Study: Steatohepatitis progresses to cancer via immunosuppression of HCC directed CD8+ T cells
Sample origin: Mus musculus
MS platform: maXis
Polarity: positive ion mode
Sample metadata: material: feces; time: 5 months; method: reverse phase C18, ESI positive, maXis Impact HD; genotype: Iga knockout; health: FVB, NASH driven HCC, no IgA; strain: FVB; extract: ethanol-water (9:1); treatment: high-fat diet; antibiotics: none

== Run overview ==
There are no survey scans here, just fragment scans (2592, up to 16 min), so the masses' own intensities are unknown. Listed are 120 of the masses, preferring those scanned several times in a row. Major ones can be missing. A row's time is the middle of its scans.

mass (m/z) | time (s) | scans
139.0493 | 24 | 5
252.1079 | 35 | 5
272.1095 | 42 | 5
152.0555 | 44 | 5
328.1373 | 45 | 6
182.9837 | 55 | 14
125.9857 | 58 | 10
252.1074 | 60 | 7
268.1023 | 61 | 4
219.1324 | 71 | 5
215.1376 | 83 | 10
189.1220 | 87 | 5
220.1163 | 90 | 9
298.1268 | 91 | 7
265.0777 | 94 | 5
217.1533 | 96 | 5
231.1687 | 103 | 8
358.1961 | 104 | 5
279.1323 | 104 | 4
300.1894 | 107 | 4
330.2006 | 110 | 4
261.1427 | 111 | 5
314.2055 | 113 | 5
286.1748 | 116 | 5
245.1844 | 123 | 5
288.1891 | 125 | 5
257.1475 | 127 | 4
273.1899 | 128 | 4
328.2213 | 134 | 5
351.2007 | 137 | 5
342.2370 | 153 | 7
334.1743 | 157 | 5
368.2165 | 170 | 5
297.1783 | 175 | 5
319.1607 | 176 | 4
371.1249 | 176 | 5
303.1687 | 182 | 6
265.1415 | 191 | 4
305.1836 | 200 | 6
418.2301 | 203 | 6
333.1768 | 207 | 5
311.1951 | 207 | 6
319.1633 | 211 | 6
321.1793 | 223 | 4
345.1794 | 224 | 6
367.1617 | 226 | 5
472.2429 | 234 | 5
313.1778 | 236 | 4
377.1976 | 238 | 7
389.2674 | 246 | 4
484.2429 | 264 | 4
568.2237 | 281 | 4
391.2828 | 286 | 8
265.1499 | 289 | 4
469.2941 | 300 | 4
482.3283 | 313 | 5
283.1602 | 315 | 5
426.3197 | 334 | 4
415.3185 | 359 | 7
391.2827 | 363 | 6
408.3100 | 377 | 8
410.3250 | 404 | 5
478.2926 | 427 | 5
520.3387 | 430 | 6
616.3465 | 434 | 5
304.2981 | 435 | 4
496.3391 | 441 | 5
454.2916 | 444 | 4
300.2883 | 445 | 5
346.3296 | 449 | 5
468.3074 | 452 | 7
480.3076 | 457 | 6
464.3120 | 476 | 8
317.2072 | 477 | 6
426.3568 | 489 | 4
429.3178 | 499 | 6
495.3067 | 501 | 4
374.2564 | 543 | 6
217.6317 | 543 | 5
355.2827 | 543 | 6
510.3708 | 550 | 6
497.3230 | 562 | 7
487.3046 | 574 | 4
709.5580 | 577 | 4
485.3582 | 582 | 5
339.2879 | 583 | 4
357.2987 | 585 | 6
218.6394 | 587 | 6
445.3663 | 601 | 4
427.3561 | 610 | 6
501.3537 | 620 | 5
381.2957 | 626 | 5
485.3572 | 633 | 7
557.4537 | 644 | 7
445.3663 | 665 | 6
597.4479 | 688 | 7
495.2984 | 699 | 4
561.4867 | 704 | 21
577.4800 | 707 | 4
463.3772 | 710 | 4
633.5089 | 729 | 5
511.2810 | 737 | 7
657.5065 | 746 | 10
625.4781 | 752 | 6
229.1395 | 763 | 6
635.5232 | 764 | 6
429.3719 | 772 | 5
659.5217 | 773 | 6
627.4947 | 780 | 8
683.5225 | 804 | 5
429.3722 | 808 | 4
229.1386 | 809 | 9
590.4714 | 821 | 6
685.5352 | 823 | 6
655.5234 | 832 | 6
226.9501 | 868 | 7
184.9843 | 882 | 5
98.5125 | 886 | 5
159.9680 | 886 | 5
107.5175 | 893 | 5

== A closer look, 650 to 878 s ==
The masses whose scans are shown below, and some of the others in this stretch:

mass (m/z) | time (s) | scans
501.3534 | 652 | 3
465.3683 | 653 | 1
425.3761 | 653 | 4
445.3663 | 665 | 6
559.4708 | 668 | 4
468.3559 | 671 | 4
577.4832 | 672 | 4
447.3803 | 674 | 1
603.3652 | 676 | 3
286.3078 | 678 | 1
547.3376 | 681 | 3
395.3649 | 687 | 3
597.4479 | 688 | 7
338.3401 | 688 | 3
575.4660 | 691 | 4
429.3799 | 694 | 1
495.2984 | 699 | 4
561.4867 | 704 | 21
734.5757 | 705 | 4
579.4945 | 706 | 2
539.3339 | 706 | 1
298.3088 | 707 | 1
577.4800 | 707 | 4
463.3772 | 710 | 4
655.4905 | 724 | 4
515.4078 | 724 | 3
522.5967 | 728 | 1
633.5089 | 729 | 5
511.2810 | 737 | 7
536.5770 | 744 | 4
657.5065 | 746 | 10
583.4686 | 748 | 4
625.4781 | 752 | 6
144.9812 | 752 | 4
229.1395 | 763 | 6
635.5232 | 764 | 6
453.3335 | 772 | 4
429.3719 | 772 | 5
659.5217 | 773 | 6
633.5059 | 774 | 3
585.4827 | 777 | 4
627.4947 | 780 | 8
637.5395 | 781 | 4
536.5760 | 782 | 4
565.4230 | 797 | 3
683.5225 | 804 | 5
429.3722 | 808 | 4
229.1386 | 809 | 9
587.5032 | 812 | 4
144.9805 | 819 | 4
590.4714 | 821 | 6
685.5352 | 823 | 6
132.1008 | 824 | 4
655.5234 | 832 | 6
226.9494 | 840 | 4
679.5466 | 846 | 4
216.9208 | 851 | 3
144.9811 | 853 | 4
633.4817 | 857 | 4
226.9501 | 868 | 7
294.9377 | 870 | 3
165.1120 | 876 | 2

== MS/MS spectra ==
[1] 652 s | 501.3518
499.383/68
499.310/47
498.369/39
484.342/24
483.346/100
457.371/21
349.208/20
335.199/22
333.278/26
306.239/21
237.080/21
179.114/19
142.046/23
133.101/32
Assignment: Best ion formula, uncertain: C31H49O5+. This scan alone may not settle the call.

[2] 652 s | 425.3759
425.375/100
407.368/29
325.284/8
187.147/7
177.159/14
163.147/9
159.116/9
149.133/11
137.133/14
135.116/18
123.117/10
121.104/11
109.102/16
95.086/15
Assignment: The ion is C30H49O+. Confidence 0.99.
Annotated peaks:
95.086 = C7H11+
109.102 = C8H13+
123.117 = C9H15+
135.116 = C10H15+
137.133 = C10H17+
149.133 = C11H17+
159.116 = C12H15+
163.147 = C12H19+
187.147 = C14H19+
325.284 = C24H37+ (C6H12O lost)
407.368 = C30H47+ (H2O lost)
425.375 = C30H49O+ precursor

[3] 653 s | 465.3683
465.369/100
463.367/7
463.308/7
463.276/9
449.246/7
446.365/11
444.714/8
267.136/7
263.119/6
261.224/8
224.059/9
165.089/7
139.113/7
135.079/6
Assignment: Best ion formula, uncertain: C30H50NaO2+. This ion alone may not settle the call.

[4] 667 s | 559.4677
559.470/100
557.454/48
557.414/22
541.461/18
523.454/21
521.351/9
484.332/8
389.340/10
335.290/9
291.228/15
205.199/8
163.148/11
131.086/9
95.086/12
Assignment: Best ion formula, uncertain: C36H63O4+. This scan alone may not settle the call.

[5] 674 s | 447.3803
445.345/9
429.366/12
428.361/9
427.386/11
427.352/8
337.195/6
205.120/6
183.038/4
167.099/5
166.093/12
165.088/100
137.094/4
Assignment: [M+H]+ of C29H50O3; a weak lead is Cc1c(C)c2c(c(C)c1O)CCC(C)(CCCC(C)CC(O)CC(C)CCCC(C)C)O2 or something close to it. Confidence 0.52. Likely class: Prenol lipids.
Annotated peaks:
165.088 = C10H13O2+
205.120 = C13H17O2+
429.366 = C29H49O2+ (H2O lost)

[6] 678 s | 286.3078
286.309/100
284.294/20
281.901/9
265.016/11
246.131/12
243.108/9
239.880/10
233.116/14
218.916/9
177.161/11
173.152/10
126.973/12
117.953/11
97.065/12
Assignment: Best ion formula, uncertain: C18H40NO+. This scan alone may not settle the call.

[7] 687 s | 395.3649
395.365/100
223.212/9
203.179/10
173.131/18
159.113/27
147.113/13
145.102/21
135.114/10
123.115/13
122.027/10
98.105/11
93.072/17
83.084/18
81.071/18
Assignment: Best ion formula, uncertain: C29H47+. This scan alone may not settle the call.

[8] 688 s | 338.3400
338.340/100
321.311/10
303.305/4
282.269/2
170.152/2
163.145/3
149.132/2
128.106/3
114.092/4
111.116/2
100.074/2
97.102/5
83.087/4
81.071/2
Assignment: The ion is C22H44NO+. Confidence 1.00. Likely class: Fatty Acyls.
Annotated peaks:
81.071 = C6H9+
97.102 = C7H13+
100.074 = C5H10NO+
111.116 = C8H15+
114.092 = C6H12NO+
128.106 = C7H14NO+
149.132 = C11H17+
170.152 = C10H20NO+ (C12H24 lost)
303.305 = C22H39+ (H2O + NH3 lost)
321.311 = C22H41O+ (NH3 lost)
338.340 = C22H44NO+ precursor

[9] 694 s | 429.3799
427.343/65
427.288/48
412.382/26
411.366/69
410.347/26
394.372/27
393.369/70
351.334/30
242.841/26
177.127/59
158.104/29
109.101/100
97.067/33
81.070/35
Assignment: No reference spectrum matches. No formula scored well. Precursor loses H2O to 411.366, C6H6 to 351.334. Fragments with one fitting formula: 81.070 C6H9+.

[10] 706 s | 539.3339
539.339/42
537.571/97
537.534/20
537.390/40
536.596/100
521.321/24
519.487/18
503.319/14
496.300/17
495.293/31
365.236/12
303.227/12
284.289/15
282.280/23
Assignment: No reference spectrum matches. No formula scored well. Precursor loses H2O to 521.321.

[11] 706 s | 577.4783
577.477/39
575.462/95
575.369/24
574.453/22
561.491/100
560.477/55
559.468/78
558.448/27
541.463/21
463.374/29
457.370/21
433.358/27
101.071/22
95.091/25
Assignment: Best ion formula, uncertain: C36H65O5+. This scan alone may not settle the call.

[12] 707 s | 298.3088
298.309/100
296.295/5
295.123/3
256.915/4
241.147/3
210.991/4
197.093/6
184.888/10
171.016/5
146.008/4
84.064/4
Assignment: Best ion formula, uncertain: C19H40NO+. This scan alone may not settle the call.

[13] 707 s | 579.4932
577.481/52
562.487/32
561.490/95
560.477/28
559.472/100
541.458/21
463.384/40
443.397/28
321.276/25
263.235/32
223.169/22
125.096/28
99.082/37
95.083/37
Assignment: Best ion formula, uncertain: C36H67O5+. This scan alone may not settle the call.

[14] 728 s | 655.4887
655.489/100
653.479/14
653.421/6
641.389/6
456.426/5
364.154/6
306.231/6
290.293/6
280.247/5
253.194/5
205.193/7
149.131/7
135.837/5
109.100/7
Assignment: Best ion formula, uncertain: C39H68NaO6+. This ion alone may not settle the call.

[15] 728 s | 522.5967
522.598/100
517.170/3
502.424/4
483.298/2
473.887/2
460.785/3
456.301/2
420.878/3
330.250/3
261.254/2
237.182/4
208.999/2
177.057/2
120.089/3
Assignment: Best ion formula, uncertain: C36H76N+. This scan alone may not settle the call.

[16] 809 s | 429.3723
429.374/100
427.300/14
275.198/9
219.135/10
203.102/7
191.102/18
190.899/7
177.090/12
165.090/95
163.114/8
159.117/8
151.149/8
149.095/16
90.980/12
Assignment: The ion is C29H49O2+. Confidence 0.97.
Annotated peaks:
149.095 = C10H13O+
151.149 = C11H19+
159.117 = C12H15+
165.090 = C10H13O2+
177.090 = C11H13O2+
219.135 = C14H19O2+
275.198 = C18H27O2+ (C11H22 lost)
429.374 = C29H49O2+ precursor

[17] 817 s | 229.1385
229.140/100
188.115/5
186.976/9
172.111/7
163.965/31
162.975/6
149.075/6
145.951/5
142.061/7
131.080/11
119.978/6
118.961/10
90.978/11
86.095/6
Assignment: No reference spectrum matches. No formula scored well.

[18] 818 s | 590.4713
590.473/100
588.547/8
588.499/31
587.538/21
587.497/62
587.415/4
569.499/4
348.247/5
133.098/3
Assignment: Best ion formula, uncertain: C34H65NNaO5+. This ion alone may not settle the call. Some main peaks are unassigned, so the spectrum may be mixed.

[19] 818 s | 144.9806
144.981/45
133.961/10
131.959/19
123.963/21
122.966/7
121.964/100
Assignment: Reads as inorganic or metal-containing ion. This scan alone may not settle the call. Confidence 0.78.

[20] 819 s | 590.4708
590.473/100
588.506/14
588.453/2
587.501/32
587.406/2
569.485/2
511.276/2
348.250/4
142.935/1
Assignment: Best ion formula, uncertain: C34H65NNaO5+. This scan alone may not settle the call.

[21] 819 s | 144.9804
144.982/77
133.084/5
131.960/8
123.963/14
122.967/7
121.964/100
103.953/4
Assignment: Reads as inorganic or metal-containing ion. This scan alone may not settle the call. Confidence 0.78.

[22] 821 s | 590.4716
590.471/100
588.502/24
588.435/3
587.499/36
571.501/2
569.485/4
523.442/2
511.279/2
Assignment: Best ion formula, uncertain: C34H65NNaO5+. This scan alone may not settle the call.

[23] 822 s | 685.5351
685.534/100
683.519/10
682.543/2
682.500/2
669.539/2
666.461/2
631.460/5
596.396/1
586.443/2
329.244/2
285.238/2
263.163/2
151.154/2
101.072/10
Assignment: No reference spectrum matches. No formula scored well. Fragments with one fitting formula: 101.072 C4H9N2O+.

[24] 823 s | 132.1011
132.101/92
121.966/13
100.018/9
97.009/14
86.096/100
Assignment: Likely formula C6H13NO2 ([M+H]+, ion C6H14NO2+). Confidence 0.80. Likely class: Carboxylic acids and derivatives.
Chance of each structure for C6H13NO2 [M+H]+:
Isoleucine, CCC(C)C(N)C(=O)O 0.16
Leucine, CC(C)CC(N)C(=O)O 0.05
something else 0.79
Annotated peaks:
86.096 = C5H12N+ (CH2O2 lost)
132.101 = C6H14NO2+ precursor

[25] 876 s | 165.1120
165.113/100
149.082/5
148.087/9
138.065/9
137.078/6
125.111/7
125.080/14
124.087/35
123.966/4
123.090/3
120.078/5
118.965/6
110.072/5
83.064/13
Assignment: The ion is C8H13N4+. Confidence 1.00.
Annotated peaks:
110.072 = C5H8N3+ (C3H5N lost)
123.090 = C7H11N2+ (CH2N2 lost)
124.087 = C6H10N3+ (C2H3N lost)
125.080 = C5H9N4+ (C3H4 lost)
148.087 = C8H10N3+ (NH3 lost)
149.082 = C7H9N4+ (CH4 lost)
165.113 = C8H13N4+ precursor

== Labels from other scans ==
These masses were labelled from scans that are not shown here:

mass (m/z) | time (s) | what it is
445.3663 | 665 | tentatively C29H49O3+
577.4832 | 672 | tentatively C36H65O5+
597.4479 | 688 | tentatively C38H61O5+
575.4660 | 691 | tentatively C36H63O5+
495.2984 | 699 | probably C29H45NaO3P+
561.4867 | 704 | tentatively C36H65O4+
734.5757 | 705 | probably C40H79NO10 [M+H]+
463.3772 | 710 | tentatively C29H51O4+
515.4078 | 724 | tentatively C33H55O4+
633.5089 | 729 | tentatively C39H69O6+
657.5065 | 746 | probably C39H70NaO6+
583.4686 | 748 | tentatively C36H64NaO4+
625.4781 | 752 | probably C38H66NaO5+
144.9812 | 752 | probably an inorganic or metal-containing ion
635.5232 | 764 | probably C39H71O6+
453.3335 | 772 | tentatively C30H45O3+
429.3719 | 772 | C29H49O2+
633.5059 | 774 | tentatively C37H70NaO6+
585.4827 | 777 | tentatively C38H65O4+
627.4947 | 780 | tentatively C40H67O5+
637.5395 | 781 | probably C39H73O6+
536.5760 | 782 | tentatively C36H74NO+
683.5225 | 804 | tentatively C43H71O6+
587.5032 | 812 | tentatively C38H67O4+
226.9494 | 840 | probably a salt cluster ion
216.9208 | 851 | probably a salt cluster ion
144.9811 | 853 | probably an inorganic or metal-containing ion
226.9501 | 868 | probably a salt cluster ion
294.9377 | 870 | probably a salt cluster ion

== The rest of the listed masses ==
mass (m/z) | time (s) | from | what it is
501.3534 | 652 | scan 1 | tentatively C31H49O5+
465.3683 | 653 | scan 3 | tentatively C30H50NaO2+
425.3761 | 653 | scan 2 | C30H49O+
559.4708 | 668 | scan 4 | tentatively C36H63O4+
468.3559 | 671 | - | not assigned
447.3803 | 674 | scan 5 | tentatively Cc1c(C)c2c(c(C)c1O)CCC(C)(CCCC(C)CC(O)CC(C)CCCC(C)C)O2 or an isomer, C29H50O3 [M+H]+
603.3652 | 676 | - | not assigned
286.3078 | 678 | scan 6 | tentatively C18H40NO+
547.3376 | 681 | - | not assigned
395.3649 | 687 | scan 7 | tentatively C29H47+
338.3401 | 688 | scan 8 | C22H44NO+
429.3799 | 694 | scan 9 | not assigned
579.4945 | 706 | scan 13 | tentatively C36H67O5+
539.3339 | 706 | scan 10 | not assigned
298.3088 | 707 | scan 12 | tentatively C19H40NO+
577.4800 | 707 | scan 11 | tentatively C36H65O5+
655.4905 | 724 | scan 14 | tentatively C39H68NaO6+
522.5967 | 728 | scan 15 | tentatively C36H76N+
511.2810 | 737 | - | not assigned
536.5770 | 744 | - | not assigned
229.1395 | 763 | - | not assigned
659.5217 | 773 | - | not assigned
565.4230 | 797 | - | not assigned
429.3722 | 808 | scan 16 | C29H49O2+
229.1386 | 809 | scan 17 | not assigned
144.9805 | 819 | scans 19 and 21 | probably an inorganic or metal-containing ion
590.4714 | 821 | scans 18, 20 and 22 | tentatively C34H65NNaO5+ (the spectrum may be mixed)
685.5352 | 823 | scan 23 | not assigned
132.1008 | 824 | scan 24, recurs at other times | probably C6H13NO2 [M+H]+ (perhaps background, or a peak's tail)
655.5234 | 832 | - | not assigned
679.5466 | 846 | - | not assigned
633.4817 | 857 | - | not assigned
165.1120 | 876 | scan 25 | C8H13N4+